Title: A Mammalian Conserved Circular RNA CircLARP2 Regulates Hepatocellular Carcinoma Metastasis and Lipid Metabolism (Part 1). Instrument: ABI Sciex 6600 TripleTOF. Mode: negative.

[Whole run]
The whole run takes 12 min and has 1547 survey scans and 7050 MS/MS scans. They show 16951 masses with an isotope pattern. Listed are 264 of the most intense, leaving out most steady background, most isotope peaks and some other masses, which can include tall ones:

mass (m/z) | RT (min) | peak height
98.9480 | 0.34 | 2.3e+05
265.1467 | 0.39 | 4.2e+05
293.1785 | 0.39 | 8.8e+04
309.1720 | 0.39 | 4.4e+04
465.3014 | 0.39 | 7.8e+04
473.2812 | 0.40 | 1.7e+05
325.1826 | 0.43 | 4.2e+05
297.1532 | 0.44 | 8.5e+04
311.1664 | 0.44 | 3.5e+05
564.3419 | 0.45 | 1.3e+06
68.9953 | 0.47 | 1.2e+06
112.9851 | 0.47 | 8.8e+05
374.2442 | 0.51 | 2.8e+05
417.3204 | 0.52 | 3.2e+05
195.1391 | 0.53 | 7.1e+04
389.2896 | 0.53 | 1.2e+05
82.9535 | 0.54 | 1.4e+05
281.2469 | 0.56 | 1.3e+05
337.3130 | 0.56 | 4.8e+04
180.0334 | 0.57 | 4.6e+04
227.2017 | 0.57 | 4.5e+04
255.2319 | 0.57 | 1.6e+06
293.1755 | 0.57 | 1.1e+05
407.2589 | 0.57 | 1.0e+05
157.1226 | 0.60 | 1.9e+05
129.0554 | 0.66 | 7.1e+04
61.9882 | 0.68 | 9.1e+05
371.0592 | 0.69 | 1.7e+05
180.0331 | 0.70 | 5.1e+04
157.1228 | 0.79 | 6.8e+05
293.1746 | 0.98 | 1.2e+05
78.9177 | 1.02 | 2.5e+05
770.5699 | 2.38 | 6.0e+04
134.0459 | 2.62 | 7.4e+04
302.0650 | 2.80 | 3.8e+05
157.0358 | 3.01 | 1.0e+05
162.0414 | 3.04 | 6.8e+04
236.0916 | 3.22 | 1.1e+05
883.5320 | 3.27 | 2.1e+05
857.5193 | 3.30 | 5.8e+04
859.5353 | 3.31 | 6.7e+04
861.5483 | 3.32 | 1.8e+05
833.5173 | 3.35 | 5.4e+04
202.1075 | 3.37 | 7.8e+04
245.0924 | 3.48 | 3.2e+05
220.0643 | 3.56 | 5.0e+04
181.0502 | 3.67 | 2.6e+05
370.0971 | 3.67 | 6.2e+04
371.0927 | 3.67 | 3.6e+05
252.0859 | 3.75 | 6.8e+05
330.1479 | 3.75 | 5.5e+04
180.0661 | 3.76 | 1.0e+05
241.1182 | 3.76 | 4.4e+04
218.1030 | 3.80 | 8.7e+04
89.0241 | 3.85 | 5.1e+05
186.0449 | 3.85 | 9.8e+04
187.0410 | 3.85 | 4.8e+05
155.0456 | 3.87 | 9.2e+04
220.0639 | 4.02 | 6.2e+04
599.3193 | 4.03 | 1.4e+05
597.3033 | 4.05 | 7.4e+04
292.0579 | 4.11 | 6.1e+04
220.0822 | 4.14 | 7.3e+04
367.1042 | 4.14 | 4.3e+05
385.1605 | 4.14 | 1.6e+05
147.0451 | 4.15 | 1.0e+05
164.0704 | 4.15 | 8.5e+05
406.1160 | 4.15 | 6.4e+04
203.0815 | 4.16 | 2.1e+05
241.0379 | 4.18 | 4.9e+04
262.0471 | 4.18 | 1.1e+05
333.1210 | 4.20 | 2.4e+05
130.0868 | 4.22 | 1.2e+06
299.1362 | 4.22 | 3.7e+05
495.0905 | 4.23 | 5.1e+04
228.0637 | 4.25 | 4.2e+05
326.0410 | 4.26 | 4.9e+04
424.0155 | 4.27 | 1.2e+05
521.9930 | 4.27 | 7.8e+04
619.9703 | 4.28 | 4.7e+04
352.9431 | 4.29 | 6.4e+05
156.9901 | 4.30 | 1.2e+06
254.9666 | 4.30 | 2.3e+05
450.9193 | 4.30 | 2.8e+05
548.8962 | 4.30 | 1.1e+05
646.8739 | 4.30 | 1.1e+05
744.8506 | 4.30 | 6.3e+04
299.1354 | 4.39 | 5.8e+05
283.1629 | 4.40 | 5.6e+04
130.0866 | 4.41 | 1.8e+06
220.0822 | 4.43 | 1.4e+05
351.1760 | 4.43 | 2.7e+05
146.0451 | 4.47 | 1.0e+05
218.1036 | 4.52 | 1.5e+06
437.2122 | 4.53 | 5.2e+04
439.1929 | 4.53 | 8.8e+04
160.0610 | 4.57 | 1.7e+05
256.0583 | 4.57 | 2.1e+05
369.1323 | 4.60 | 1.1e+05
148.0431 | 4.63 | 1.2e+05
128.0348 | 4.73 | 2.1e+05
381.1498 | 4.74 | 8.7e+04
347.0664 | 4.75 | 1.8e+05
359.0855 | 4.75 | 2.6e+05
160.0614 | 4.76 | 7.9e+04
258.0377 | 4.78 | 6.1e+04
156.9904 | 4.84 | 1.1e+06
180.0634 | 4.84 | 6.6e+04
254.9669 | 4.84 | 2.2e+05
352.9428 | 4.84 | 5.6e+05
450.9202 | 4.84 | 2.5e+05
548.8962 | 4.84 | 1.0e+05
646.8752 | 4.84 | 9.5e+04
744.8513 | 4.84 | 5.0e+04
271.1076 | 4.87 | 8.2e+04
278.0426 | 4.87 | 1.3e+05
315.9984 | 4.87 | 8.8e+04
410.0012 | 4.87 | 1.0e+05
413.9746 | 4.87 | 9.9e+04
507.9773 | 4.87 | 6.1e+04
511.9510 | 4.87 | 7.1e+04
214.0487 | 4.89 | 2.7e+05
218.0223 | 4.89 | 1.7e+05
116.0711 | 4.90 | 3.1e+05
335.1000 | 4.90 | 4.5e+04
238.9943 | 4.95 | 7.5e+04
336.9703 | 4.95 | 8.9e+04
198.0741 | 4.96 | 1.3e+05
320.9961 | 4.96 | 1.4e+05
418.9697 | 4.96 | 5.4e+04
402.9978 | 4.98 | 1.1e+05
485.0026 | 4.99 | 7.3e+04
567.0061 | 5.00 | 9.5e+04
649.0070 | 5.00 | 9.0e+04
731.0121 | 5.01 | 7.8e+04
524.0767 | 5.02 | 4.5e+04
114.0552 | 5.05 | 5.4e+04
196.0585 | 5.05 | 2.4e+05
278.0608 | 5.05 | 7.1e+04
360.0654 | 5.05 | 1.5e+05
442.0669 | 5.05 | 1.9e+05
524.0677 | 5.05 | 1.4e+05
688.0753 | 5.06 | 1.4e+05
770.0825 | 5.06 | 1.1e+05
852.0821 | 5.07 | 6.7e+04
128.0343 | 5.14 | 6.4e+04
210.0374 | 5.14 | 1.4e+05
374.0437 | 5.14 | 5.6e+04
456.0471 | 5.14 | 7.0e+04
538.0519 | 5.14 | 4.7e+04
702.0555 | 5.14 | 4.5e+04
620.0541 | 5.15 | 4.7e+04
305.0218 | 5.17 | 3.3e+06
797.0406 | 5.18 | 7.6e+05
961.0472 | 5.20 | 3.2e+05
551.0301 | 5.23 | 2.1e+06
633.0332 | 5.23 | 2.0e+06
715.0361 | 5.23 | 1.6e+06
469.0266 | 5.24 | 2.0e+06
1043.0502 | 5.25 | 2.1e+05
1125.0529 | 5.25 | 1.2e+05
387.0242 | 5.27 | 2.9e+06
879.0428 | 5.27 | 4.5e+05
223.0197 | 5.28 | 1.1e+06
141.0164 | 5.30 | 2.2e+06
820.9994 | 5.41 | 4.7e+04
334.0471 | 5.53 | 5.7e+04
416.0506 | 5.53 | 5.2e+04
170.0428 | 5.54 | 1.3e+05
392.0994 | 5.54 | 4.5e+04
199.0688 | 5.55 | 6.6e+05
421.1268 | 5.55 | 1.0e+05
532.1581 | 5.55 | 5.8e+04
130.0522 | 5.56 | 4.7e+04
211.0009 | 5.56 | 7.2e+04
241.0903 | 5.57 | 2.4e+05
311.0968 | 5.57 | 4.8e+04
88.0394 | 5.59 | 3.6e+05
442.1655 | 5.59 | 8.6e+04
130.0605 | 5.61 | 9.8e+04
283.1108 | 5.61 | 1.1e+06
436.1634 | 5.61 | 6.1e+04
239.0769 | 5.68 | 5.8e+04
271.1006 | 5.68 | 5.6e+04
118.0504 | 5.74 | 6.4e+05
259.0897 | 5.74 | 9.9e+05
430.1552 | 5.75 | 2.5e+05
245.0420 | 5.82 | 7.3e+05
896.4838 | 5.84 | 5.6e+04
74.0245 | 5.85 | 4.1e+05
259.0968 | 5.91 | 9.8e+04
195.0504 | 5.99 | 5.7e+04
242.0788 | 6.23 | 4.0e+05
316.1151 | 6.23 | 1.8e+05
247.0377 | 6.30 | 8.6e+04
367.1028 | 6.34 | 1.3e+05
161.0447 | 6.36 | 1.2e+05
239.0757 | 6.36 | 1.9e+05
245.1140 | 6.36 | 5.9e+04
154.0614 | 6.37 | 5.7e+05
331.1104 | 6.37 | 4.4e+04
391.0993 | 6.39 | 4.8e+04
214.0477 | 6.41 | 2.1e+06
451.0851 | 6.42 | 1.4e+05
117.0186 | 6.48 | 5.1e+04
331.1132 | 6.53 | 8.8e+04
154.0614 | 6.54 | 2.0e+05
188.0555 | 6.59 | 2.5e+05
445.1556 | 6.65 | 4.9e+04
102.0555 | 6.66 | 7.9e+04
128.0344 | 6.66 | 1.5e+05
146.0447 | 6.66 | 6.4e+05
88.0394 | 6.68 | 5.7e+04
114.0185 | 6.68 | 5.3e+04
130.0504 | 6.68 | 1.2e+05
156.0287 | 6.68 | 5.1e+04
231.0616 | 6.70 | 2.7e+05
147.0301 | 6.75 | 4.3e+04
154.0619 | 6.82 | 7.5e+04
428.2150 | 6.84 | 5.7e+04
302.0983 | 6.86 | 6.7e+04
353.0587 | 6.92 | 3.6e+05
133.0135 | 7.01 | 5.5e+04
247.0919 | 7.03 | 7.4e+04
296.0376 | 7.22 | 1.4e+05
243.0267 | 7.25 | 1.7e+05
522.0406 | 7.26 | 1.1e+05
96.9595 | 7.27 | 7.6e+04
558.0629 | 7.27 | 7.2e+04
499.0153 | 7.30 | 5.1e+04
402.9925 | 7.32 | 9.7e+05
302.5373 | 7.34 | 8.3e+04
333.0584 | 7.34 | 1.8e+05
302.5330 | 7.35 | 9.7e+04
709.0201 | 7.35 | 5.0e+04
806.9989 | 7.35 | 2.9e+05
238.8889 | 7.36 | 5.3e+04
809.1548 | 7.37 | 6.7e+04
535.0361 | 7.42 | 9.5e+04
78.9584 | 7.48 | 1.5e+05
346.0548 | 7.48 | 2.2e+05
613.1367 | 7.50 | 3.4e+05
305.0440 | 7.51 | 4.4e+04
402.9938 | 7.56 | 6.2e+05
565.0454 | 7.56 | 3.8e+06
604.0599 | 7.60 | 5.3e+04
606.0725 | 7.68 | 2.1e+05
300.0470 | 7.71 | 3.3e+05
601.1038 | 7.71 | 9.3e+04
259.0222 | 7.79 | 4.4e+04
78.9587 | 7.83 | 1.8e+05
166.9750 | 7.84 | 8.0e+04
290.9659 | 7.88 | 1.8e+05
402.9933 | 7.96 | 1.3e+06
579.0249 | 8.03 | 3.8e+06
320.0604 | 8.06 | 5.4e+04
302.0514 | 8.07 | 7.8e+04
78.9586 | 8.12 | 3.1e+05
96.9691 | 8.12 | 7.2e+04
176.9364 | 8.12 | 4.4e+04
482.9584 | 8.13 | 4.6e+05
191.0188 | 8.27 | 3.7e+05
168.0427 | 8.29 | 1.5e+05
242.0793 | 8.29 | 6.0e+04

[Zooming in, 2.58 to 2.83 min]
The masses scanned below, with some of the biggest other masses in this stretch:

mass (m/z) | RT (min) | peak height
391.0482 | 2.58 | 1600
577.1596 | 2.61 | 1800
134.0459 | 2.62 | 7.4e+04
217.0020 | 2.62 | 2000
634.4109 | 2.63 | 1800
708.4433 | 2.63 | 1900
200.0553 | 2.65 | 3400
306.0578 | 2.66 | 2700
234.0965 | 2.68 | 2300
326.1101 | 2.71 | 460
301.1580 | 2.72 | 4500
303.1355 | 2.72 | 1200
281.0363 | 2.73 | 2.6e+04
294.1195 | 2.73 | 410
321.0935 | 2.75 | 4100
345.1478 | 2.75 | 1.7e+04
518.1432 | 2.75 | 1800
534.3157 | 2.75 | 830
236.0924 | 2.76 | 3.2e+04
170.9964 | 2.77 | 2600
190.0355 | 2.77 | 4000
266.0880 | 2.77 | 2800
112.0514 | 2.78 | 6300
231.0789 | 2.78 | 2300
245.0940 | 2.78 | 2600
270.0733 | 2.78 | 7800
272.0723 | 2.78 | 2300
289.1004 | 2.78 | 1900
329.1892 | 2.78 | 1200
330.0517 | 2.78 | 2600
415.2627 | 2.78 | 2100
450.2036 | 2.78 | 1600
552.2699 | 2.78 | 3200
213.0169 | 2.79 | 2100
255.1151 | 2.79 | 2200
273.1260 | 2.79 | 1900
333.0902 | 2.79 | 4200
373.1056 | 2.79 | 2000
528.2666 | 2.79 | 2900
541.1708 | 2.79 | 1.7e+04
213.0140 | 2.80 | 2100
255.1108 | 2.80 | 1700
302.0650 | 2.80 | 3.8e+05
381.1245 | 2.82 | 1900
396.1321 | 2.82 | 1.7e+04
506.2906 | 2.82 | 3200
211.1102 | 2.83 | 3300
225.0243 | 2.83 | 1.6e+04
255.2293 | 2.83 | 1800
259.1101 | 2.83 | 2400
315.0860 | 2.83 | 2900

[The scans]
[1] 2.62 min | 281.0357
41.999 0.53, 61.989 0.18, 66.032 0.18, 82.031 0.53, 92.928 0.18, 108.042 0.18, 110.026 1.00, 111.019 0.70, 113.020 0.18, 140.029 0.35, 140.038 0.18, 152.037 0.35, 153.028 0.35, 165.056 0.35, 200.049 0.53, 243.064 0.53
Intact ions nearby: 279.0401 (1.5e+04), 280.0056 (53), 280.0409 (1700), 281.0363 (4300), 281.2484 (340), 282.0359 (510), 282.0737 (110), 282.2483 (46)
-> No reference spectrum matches. Candidate ion formulas, none certain: C8H14N2O5PS-, score 0.16. Low-mass fragments fit 111.019 C4H3N2O2-, 82.031 C4H4NO-.

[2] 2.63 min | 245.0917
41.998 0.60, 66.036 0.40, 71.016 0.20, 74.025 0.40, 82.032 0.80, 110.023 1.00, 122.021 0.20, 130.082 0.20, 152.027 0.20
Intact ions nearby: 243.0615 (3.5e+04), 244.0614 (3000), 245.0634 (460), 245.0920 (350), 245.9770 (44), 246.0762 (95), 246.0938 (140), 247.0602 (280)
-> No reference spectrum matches. No formula scored well. Low-mass fragments fit 74.025 C2H4NO2-, 66.036 C4H4N-. Possible markers: 74.025 (glycinate). The spectrum may be mixed.

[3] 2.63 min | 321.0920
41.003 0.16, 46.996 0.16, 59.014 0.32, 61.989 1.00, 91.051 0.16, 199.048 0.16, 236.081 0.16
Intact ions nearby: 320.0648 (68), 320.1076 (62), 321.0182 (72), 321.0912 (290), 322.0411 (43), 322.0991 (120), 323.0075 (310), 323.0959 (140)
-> Composition C12H21N2O4S2-; not identified further. Likely class: Carboxylic acids and derivatives. A better scan would help confirm this.
Annotated peaks: 199.048 C6H15O3S2-; 91.051 C2H7N2O2-; 59.014 C2H3O2-; 46.996 CH3S-; 41.003 C2HO-

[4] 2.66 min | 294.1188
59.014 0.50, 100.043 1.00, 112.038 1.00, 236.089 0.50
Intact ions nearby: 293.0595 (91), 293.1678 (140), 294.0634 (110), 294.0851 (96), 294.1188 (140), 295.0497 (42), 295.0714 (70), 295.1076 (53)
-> Ion formula probably C11H20NO8-. This ion alone may not settle the call. The spectrum may be mixed.

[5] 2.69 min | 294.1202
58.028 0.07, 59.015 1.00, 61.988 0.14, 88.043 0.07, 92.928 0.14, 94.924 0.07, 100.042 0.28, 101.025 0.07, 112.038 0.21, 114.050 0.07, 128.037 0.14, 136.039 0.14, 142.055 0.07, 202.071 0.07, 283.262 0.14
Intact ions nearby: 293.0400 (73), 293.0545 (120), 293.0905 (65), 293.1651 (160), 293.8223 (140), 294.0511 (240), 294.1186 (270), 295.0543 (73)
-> Ion formula probably C11H20NO8-. This ion alone may not settle the call. Some main peaks are unassigned, so the spectrum may be mixed. The spectrum may be mixed.

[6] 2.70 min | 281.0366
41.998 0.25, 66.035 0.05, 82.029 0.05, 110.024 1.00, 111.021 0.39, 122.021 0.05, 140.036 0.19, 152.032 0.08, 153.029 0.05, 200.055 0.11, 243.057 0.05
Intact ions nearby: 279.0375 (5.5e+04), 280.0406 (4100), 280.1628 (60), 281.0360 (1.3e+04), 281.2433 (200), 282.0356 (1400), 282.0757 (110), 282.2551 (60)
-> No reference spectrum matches. Candidate ion formulas, none certain: C8H14N2O5PS-, score 0.10.

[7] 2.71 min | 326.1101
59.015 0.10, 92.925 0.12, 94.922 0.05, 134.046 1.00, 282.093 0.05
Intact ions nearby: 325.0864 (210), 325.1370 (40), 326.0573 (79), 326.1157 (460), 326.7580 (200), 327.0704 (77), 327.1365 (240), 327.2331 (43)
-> [M+CH3COO]- of C10H13N5O4; best candidate, uncertain: Adenosine, Nc1ncnc2c1ncn2C1OC(CO)C(O)C1O. Likely class: Purine nucleosides. A better scan would help confirm this.
Annotated peaks: 134.046 C4H8NO4-
Structure candidates for C10H13N5O4 [M+CH3COO]-, most likely first: Adenosine, Nc1ncnc2c1ncn2C1OC(CO)C(O)C1O (0.67); other (0.33)

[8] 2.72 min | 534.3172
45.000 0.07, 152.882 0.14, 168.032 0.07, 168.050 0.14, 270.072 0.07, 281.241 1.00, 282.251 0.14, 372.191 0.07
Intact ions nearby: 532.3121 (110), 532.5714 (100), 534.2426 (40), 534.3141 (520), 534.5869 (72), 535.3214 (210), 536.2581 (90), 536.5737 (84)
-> A weak lead: PE 21:1, C26H50NO8P, [M-H]-. A better scan would help confirm this.
Annotated peaks: 168.032 C7H6NO4-

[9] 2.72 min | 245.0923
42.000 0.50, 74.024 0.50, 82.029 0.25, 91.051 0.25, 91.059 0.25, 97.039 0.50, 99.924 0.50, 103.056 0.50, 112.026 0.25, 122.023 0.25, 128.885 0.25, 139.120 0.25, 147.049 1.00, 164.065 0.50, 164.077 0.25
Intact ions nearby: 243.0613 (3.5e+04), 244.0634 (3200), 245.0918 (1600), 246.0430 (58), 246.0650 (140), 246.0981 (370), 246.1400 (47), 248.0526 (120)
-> Ion formula probably C13H13N2O3-. A better scan would help confirm this. Some main peaks are unassigned, so the spectrum may be mixed.

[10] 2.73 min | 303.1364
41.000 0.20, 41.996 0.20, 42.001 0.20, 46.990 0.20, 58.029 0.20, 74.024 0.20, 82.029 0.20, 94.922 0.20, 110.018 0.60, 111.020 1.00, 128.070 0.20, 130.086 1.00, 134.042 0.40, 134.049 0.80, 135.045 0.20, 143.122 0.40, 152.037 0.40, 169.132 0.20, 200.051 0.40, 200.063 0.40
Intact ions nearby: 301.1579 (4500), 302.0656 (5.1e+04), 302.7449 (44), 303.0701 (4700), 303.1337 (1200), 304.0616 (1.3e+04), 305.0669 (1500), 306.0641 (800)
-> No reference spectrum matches. No formula scored well. Low-mass fragments fit 74.024 C2H4NO2-, 58.029 C2H4NO-. Possible markers: 74.024 (glycinate). The spectrum may be mixed.

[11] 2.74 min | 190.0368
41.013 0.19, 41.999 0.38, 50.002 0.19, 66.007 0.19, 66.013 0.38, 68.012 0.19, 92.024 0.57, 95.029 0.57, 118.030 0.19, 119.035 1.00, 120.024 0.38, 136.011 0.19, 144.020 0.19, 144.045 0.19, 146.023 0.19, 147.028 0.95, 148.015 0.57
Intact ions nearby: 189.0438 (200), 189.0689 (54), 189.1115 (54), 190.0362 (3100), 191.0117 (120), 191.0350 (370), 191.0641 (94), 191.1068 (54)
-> C7H4N5O2-; most likely C7H5N5O2 as [M-H]-. No structure assigned. Some main peaks are unassigned, so the spectrum may be mixed.

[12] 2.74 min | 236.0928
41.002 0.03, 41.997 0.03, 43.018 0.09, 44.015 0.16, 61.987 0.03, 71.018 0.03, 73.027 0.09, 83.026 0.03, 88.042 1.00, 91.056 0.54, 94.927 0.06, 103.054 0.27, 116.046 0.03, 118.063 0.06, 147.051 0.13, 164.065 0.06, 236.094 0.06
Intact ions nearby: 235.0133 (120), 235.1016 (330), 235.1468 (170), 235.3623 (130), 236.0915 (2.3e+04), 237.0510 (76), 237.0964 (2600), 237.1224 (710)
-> Composition C12H14NO4-; not identified further. A better scan would help confirm this.

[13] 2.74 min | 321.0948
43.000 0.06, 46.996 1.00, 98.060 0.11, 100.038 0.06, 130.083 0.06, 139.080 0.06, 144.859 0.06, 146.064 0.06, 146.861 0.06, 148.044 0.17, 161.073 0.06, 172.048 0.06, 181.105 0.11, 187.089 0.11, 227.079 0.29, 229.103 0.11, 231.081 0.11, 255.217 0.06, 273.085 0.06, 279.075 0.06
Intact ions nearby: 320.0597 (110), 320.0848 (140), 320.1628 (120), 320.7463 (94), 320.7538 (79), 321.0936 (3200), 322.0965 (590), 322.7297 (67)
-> [M-H]- of C12H22N2O4S2; a weak lead is CSCCC(NC(=O)C(CCSC)NC(C)=O)C(=O)O or something close to it.
Annotated peaks: 279.075 C11H19O4S2-; 231.081 C9H15N2O3S-; 229.103 C10H17N2O2S-; 227.079 C8H19O3S2-; 181.105 C11H17S-; 161.073 C9H9N2O-; 148.044 C5H10NO2S-; 146.064 C6H12NOS-; 98.060 C5H8NO-; 46.996 CH3S-

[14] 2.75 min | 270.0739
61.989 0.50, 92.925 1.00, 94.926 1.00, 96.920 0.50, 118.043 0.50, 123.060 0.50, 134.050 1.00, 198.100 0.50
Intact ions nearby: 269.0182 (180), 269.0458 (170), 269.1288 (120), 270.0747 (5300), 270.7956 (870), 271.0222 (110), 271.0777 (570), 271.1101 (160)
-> Ion formula probably C9H17ClNO6-. This ion alone may not settle the call. Some main peaks are unassigned, so the spectrum may be mixed.

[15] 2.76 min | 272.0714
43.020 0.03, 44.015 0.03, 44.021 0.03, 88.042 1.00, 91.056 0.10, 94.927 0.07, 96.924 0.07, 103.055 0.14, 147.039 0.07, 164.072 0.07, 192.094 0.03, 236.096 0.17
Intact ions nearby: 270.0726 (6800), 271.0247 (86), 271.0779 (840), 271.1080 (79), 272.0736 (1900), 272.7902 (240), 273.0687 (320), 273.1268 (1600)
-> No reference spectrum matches. No formula scored well. Precursor loses HCl to 236.096. Low-mass fragments fit 91.056 C7H7-.

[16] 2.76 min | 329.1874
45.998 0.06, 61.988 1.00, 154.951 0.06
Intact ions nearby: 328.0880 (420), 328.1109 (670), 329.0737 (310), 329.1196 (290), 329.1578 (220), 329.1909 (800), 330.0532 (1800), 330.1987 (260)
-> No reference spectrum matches. Candidate ion formulas, none certain: C19H25N2O3-, score 0.35.

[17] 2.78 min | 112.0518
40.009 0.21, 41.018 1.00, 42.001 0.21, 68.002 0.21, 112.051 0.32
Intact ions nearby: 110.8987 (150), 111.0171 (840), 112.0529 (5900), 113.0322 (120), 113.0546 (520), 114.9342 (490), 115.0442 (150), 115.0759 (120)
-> Composition C4H6N3O-; not identified further. A better scan would help confirm this. Some main peaks are unassigned, so the spectrum may be mixed.

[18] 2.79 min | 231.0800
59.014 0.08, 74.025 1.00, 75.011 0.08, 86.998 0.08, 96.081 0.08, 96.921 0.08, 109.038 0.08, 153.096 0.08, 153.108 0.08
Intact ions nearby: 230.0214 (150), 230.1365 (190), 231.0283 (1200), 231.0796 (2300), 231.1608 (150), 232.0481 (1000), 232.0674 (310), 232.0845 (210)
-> C9H15N2O3S-; most likely C9H16N2O3S as [M-H]-. No structure assigned. Likely class: Carboxylic acids and derivatives. A better scan would help confirm this.
Annotated peaks: 96.081 C6H10N-; 74.025 C2H4NO2-; 59.014 C2H3O2-
Structure candidates for C9H16N2O3S [M-H]-, most likely first: CCCC1NC(C(=O)NCC(=O)O)CS1 (in silico) (0.07); CC(C)C1NC(C(=O)NCC(=O)O)CS1 (in silico) (0.04); CC1NC(C(=O)NCC(=O)O)C(C)(C)S1 (in silico) (0.03); other (0.86)

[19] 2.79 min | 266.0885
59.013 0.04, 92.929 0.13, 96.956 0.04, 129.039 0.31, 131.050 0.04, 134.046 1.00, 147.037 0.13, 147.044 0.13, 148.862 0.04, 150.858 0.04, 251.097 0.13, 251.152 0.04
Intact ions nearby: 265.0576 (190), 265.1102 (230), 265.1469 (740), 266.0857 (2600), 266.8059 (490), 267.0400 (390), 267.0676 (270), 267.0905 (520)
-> [M-H]- of C10H13N5O4; probably Adenosine, Nc1ncnc2c1ncn2C1OC(CO)C(O)C1O or a near isomer. A better scan would help confirm this.
Annotated peaks: 134.046 C4H8NO4-; 59.013 C2H3O2-
Structure candidates for C10H13N5O4 [M-H]-, most likely first: Adenosine, Nc1ncnc2c1ncn2C1OC(CO)C(O)C1O (0.47); 4-(6-aminopurin-9-yl)-2-(hydroxymethyl)oxolane-3,4-diol, Nc1ncnc2c1ncn2C1(O)COC(CO)C1O (0.04); other (0.49)

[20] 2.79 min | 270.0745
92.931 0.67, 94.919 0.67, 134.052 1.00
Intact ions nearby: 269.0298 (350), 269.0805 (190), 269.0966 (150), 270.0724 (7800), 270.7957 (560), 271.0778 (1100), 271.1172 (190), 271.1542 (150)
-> Ion formula probably C9H17ClNO6-. This ion alone may not settle the call. Some main peaks are unassigned, so the spectrum may be mixed.

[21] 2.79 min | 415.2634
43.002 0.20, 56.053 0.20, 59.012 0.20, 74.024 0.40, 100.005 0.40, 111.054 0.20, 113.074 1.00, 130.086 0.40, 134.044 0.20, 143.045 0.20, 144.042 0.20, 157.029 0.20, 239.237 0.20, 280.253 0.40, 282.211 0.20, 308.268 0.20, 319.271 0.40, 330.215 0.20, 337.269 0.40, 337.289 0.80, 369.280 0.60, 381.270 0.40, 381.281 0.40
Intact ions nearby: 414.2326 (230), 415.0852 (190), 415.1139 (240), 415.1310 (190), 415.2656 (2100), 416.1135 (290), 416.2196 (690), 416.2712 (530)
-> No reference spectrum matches. No formula scored well. Low-mass fragments fit 143.045 C5H7N2O3-, 100.005 C3H2NO3-, 74.024 C2H4NO2-. Possible markers: 74.024 (glycinate).

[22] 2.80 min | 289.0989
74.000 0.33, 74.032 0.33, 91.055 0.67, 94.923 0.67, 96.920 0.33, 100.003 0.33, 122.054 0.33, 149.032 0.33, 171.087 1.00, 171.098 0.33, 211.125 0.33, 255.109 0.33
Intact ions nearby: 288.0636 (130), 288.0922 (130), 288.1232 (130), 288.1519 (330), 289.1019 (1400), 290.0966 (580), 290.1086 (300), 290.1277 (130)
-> Ion formula probably C15H17N2O2S-. This ion alone may not settle the call. Some main peaks are unassigned, so the spectrum may be mixed.

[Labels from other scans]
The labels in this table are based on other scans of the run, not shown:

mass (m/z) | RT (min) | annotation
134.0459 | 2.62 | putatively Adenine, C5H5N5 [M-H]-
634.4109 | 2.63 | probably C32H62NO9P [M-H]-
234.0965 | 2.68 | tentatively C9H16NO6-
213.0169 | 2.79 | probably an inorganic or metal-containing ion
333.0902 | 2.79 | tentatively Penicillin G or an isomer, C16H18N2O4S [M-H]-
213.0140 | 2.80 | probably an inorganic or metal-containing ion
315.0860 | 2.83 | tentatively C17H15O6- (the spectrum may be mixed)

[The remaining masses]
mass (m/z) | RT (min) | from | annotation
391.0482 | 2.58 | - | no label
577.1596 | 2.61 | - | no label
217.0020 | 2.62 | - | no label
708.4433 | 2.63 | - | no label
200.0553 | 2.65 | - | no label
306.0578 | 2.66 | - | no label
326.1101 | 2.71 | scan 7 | tentatively Adenosine, C10H13N5O4 [M+CH3COO]-
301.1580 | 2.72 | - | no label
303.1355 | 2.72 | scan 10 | no label
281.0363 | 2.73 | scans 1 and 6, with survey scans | probably an isotope peak of 279.0378
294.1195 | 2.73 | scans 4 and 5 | tentatively C11H20NO8- (the spectrum may be mixed)
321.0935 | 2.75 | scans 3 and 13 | tentatively CSCCC(NC(=O)C(CCSC)NC(C)=O)C(=O)O or an isomer, C12H22N2O4S2 [M-H]-
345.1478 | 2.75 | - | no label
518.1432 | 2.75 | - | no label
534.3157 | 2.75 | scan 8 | tentatively PE 21:1, C26H50NO8P [M-H]-
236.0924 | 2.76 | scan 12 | probably C12H14NO4-
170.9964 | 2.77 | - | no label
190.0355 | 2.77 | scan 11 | probably C7H5N5O2 [M-H]- (the spectrum may be mixed)
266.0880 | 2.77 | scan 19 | likely Adenosine or an isomer, C10H13N5O4 [M-H]-
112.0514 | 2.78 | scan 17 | probably C4H6N3O- (the spectrum may be mixed)
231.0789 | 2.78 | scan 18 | probably C9H16N2O3S [M-H]-
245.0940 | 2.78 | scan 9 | tentatively C13H13N2O3- (the spectrum may be mixed)
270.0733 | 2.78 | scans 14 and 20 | tentatively C9H17ClNO6- (the spectrum may be mixed)
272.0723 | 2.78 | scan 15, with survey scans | probably an isotope peak of 270.0733
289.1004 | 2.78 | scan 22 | tentatively C15H17N2O2S- (the spectrum may be mixed)
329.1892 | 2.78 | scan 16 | no label
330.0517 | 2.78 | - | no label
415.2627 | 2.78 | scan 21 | no label
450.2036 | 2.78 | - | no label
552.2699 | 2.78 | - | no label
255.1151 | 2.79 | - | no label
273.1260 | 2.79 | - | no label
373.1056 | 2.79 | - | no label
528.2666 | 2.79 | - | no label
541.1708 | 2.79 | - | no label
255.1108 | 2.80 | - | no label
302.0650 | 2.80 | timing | probably [M+Cl]- of the molecule that gives 266.0880 (likely Adenosine or an isomer)
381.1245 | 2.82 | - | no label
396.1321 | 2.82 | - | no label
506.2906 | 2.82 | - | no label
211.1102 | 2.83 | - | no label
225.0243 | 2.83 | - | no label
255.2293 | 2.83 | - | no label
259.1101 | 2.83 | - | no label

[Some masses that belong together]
- At 2.77 min, 2 masses probably come from one molecule, likely Adenosine or an isomer (C10H13N5O4): 266.0880 [M-H]- and 302.0650 [M+Cl]-.